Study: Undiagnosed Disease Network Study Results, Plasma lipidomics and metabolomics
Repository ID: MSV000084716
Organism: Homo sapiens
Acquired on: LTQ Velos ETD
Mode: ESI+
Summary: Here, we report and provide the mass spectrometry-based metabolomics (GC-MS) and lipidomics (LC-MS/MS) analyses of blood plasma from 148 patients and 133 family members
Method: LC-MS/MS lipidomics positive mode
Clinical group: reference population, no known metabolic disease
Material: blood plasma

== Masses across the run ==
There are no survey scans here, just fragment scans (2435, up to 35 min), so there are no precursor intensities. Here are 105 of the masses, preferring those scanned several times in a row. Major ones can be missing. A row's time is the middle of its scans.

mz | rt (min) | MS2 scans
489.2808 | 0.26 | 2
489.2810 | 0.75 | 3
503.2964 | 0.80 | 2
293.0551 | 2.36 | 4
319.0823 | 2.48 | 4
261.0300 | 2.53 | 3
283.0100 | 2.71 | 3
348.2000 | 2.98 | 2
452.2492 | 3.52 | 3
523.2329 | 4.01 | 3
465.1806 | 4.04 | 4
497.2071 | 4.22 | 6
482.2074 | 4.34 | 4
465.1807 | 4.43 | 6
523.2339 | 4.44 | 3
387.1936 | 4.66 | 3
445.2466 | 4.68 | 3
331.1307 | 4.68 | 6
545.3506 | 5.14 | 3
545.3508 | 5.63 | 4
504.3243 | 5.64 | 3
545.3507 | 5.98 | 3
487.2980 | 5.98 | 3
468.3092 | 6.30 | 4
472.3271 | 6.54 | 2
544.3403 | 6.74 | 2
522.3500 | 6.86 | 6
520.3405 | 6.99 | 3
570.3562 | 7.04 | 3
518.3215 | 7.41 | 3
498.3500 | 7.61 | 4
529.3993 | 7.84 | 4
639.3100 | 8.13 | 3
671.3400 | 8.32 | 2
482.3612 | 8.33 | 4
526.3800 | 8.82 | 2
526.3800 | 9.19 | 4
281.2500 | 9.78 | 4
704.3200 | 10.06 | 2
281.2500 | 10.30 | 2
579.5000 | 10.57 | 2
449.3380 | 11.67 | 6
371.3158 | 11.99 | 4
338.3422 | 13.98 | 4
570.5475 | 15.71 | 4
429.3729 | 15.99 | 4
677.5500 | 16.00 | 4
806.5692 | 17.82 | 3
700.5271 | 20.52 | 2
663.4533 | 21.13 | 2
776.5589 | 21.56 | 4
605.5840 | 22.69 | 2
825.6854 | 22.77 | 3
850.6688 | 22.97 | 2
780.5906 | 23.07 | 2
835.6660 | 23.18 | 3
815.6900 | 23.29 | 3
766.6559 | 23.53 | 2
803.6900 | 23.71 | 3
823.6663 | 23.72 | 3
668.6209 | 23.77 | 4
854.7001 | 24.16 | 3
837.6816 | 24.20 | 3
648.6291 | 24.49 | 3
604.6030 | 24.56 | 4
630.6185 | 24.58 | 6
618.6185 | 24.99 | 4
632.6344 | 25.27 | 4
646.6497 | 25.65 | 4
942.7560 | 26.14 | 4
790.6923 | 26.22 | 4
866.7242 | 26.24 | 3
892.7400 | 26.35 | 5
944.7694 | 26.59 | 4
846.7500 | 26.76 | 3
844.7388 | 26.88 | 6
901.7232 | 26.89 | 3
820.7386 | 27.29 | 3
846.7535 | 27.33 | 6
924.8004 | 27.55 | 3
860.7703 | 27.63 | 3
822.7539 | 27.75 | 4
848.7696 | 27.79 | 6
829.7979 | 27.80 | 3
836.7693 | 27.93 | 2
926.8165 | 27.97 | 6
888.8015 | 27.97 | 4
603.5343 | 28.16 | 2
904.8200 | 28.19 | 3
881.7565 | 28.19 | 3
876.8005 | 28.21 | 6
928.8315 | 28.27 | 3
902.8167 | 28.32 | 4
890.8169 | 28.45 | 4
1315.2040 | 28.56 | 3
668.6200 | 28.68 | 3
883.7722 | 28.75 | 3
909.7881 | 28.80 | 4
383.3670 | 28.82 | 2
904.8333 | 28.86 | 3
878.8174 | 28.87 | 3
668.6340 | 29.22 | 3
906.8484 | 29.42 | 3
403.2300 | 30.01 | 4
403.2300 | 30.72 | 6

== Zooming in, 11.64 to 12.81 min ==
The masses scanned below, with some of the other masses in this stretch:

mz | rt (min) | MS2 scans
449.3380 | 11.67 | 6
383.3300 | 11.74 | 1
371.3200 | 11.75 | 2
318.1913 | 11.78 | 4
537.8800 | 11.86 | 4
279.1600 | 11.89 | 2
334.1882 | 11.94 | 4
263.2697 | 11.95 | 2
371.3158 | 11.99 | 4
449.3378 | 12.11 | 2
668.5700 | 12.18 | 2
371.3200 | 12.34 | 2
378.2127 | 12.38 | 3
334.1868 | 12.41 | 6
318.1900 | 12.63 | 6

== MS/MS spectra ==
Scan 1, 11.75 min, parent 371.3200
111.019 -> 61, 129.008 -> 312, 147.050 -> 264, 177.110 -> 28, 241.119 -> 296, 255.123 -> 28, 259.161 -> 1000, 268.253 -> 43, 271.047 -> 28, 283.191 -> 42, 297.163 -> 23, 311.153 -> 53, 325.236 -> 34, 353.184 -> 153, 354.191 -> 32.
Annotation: Reads as siloxane background ion. This scan alone may not settle the call. Confidence 0.88.

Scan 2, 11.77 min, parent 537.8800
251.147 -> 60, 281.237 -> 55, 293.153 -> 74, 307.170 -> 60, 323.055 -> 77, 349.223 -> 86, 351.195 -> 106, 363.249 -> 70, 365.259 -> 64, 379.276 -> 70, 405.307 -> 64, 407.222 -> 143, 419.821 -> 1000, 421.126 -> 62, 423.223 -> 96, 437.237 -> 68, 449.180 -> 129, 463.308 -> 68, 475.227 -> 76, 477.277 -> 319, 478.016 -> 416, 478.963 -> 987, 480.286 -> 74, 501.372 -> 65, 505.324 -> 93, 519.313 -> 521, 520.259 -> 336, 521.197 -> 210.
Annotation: Reads as inorganic or metal-containing ion. This scan alone may not settle the call. Confidence 0.78.

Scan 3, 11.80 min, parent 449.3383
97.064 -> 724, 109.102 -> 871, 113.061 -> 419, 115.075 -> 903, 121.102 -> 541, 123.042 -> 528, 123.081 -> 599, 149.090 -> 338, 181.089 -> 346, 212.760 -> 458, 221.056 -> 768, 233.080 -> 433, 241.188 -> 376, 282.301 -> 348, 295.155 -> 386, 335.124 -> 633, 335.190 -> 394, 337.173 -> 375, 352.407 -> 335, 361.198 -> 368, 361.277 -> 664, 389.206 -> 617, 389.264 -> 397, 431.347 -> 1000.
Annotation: Ion formula probably C26H45N2O4+. This scan alone may not settle the call.

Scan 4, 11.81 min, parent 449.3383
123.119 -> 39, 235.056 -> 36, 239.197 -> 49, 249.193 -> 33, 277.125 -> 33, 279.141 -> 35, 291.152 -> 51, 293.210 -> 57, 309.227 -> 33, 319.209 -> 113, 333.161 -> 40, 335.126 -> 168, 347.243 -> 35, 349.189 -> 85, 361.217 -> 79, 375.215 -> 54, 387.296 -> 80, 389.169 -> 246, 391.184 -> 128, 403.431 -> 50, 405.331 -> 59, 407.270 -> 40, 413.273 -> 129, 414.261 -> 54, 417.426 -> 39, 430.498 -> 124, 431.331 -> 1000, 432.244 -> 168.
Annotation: Ion formula probably C26H45N2O4+. This scan alone may not settle the call.

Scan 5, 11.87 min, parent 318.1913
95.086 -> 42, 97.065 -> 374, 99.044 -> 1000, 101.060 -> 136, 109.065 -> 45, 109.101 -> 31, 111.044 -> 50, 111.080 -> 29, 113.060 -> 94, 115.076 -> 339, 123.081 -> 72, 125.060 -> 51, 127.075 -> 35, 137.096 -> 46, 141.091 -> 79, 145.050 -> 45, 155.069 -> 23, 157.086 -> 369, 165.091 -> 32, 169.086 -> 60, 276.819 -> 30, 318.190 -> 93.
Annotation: Ion C15H28NO6+, likely [M+NH4]+ of C15H24O6; structure open. Confidence 0.88.
Structure candidates for C15H24O6 [M+NH4]+, most likely first: 0.11 CC=COC1C(C2COC(C)(C)O2)OC2OC(C)(C)OC21; 0.89 none of these
Peak assignments: 95.086: C7H11+; 97.065: C6H9O+; 99.044: C5H7O2+; 101.060: C5H9O2+; 109.065: C7H9O+; 111.044: C6H7O2+; 113.060: C6H9O2+; 115.076: C6H11O2+; 123.081: C8H11O+; 125.060: C7H9O2+; 137.096: C9H13O+; 141.091: C8H13O2+; 145.050: C6H9O4+; 157.086: C8H13O3+; 169.086: C9H13O3+; 318.190: precursor

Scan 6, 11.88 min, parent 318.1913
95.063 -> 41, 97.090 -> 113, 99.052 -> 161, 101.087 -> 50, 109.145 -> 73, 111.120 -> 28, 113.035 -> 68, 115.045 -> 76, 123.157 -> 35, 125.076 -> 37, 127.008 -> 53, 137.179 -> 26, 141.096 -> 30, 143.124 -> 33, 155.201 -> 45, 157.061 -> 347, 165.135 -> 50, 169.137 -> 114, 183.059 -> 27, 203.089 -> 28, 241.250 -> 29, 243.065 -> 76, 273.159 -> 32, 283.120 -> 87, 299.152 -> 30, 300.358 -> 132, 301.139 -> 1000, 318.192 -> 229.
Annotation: Composition C15H28NO6+; not identified further. This scan alone may not settle the call. Much of the strong signal is not assigned to this ion.

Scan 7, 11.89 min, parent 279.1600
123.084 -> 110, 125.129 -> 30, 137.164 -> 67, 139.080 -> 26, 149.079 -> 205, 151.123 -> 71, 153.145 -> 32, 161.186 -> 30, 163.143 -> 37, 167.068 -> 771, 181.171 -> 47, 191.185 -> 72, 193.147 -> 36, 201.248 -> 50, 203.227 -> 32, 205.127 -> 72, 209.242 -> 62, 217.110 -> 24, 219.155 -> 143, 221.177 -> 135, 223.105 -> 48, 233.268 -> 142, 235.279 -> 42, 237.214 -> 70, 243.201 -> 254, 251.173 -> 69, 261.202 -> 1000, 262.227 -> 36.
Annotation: Ion formula probably C16H23O4+. This scan alone may not settle the call. Much of the strong signal is not assigned to this ion.

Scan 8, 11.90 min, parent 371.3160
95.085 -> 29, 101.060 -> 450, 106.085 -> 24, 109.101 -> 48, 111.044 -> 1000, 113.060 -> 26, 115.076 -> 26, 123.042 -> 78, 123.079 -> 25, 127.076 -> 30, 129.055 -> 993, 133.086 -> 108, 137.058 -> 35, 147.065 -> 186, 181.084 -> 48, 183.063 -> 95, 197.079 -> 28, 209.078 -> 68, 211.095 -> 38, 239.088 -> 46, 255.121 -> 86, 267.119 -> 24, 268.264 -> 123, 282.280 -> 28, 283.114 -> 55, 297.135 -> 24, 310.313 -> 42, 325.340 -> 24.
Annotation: Tentatively Di(2-ethylhexyl) adipate, CCCCC(CC)COC(=O)CCCCC(=O)OCC(CC)CCCC (C22H42O4, [M+H]+). Confidence 0.67. Class: Fatty Acyls.
Structure candidates for C22H42O4 [M+H]+, most likely first: 0.67 Di(2-ethylhexyl) adipate, CCCCC(CC)COC(=O)CCCCC(=O)OCC(CC)CCCC; 0.11 Dioctyl adipate, CCCCCCCCOC(=O)CCCCC(=O)OCCCCCCCC; 0.22 none of these
Peak assignments: 101.060: C5H9O2+; 109.101: C8H13+; 111.044: C6H7O2+; 129.055: C6H9O3+; 147.065: C6H11O4+

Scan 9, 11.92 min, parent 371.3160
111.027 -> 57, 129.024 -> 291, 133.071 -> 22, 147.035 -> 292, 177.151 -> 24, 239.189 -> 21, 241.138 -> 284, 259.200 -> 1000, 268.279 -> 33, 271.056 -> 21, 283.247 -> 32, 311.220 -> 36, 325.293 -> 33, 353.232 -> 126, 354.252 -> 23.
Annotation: Composition C22H43O4+; not identified further. This scan alone may not settle the call. Much of the strong signal is not assigned to this ion.

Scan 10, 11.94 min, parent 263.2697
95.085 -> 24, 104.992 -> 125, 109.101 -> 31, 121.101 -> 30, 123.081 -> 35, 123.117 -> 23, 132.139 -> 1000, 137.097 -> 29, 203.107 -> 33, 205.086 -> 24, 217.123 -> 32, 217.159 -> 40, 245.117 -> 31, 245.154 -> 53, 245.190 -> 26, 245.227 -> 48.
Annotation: Ion formula probably C14H35N2O2+. Confidence 0.74.
Peak assignments: 132.139: C7H18NO+

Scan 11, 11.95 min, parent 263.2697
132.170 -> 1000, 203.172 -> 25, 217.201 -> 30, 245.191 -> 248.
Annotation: Ion formula probably C14H35N2O2+. This scan alone may not settle the call. Much of the strong signal is not assigned to this ion.

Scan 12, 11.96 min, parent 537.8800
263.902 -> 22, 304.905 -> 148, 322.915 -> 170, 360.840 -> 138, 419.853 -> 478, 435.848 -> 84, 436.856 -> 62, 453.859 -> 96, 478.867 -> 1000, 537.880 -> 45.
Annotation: Reads as inorganic or metal-containing ion. Confidence 0.80.

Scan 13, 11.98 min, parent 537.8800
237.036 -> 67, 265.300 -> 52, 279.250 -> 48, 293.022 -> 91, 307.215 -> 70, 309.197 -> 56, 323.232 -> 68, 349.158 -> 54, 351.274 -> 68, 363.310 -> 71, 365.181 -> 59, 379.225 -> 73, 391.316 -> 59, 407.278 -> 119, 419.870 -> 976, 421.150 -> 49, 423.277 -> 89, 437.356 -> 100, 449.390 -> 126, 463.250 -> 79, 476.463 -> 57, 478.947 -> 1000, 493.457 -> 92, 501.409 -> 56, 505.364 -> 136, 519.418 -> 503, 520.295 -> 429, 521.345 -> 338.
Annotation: Reads as inorganic or metal-containing ion. This scan alone may not settle the call. Confidence 0.73.

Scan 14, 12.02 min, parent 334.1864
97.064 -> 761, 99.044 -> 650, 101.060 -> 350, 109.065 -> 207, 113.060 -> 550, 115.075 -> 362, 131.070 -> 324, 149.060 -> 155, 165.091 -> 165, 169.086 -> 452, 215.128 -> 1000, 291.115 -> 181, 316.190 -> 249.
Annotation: Ion C15H28NO7+, likely [M+NH4]+ of C15H24O7; structure open. This scan alone may not settle the call. Confidence 0.72.
Peak assignments: 97.064: C6H9O+; 99.044: C5H7O2+; 101.060: C5H9O2+; 109.065: C7H9O+; 113.060: C6H9O2+; 115.075: C6H11O2+; 131.070: C6H11O3+; 149.060: C9H9O2+; 165.091: C10H13O2+; 169.086: C9H13O3+; 215.128: C11H19O4+

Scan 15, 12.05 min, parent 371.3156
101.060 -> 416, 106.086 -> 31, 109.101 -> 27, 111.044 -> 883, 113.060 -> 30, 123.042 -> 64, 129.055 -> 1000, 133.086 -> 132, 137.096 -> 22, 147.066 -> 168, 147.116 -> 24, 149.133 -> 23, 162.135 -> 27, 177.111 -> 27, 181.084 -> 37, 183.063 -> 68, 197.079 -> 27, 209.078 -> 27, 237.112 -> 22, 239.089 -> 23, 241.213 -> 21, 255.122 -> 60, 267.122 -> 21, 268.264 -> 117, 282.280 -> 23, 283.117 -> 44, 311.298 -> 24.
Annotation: Tentatively Di(2-ethylhexyl) adipate, CCCCC(CC)COC(=O)CCCCC(=O)OCC(CC)CCCC (C22H42O4, [M+H]+). Confidence 0.67.
Structure candidates for C22H42O4 [M+H]+, most likely first: 0.67 Di(2-ethylhexyl) adipate, CCCCC(CC)COC(=O)CCCCC(=O)OCC(CC)CCCC; 0.11 Dioctyl adipate, CCCCCCCCOC(=O)CCCCC(=O)OCCCCCCCC; 0.22 none of these
Peak assignments: 101.060: C5H9O2+; 111.044: C6H7O2+; 129.055: C6H9O3+; 147.066: C6H11O4+

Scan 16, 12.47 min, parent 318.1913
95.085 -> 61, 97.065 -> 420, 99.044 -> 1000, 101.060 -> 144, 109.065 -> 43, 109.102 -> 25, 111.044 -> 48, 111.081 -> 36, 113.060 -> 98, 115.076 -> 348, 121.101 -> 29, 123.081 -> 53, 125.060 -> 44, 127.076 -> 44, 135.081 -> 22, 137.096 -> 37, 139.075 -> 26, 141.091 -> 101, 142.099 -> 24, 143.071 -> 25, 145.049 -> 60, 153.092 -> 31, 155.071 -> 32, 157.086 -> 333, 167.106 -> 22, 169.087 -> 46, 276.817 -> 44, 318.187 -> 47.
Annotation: Ion C15H28NO6+, likely [M+NH4]+ of C15H24O6; structure open. Confidence 0.87.
Structure candidates for C15H24O6 [M+NH4]+, most likely first: 0.11 CC=COC1C(C2COC(C)(C)O2)OC2OC(C)(C)OC21; 0.89 none of these
Peak assignments: 95.085: C7H11+; 97.065: C6H9O+; 99.044: C5H7O2+; 101.060: C5H9O2+; 109.065: C7H9O+; 111.044: C6H7O2+; 113.060: C6H9O2+; 115.076: C6H11O2+; 123.081: C8H11O+; 125.060: C7H9O2+; 127.076: C7H11O2+; 141.091: C8H13O2+; 145.049: C6H9O4+; 157.086: C8H13O3+; 169.087: C9H13O3+

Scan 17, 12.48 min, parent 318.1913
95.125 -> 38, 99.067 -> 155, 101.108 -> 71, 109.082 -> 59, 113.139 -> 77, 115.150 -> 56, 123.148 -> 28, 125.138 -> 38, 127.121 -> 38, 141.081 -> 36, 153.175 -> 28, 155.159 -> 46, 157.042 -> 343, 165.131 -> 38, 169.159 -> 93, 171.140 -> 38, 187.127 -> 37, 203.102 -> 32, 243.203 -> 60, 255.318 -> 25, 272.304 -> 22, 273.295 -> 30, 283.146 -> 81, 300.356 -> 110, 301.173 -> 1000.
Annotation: Ion formula probably C15H28NO6+. This scan alone may not settle the call. Much of the strong signal is not assigned to this ion.

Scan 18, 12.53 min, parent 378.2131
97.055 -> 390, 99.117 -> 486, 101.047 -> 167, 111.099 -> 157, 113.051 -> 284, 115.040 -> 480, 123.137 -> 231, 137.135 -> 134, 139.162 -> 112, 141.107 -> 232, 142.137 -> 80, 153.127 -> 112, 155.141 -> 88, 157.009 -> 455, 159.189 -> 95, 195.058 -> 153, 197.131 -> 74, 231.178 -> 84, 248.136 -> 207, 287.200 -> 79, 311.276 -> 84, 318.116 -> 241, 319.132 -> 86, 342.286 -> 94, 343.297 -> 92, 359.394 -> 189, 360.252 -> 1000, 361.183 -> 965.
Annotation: Ion formula probably C17H32NO8+. This scan alone may not settle the call.

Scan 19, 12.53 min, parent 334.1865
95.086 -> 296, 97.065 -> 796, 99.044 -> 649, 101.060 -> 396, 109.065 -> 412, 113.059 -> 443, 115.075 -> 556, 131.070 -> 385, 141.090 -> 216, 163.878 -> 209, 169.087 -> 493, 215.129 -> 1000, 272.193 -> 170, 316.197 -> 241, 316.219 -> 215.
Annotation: Ion C15H28NO7+, likely [M+NH4]+ of C15H24O7; structure open. This scan alone may not settle the call. Confidence 0.75.
Peak assignments: 95.086: C7H11+; 97.065: C6H9O+; 99.044: C5H7O2+; 101.060: C5H9O2+; 109.065: C7H9O+; 113.059: C6H9O2+; 115.075: C6H11O2+; 131.070: C6H11O3+; 169.087: C9H13O3+; 215.129: C11H19O4+

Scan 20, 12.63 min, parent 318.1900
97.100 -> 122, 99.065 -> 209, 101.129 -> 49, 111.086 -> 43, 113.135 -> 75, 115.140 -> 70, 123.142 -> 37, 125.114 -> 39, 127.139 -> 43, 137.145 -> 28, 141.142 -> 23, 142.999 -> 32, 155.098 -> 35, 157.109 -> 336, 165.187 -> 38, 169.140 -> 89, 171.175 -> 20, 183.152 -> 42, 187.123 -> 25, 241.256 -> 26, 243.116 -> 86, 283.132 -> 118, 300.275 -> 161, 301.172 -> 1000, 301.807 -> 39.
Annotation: Ion formula probably C15H28NO6+. This scan alone may not settle the call. Much of the strong signal is not assigned to this ion.

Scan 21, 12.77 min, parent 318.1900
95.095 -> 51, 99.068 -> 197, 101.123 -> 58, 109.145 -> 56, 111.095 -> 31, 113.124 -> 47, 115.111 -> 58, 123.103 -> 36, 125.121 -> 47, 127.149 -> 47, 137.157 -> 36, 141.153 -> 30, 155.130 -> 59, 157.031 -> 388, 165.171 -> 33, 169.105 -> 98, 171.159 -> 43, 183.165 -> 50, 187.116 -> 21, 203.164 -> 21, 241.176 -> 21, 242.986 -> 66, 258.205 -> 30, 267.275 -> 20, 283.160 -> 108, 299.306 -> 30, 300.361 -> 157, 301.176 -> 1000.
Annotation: Composition C15H28NO6+; not identified further. This scan alone may not settle the call. Much of the strong signal is not assigned to this ion.

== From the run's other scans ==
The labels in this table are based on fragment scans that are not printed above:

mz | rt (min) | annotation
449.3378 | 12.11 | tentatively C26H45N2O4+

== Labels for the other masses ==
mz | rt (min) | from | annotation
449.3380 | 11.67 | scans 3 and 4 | tentatively C26H45N2O4+
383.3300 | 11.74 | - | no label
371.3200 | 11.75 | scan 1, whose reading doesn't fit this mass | no label
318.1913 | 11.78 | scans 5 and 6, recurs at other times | probably C15H24O6 [M+NH4]+ (perhaps background, or a peak's tail)
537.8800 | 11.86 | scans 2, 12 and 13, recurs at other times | probably an inorganic or metal-containing ion (perhaps background, or a peak's tail)
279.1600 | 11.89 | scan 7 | tentatively C16H23O4+ (the spectrum may be mixed)
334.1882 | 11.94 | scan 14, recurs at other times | probably C15H24O7 [M+NH4]+ (perhaps background, or a peak's tail)
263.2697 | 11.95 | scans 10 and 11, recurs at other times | tentatively C14H35N2O2+ (perhaps background, or a peak's tail)
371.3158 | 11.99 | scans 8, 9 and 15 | tentatively Di(2-ethylhexyl) adipate, C22H42O4 [M+H]+, usually a lab contaminant
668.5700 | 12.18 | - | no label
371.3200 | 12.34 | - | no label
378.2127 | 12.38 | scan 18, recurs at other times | tentatively C17H32NO8+ (perhaps background, or a peak's tail)
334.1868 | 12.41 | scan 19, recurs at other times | probably C15H24O7 [M+NH4]+ (perhaps background, or a peak's tail)
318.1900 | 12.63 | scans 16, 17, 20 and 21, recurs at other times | probably C15H24O6 [M+NH4]+ (perhaps background, or a peak's tail)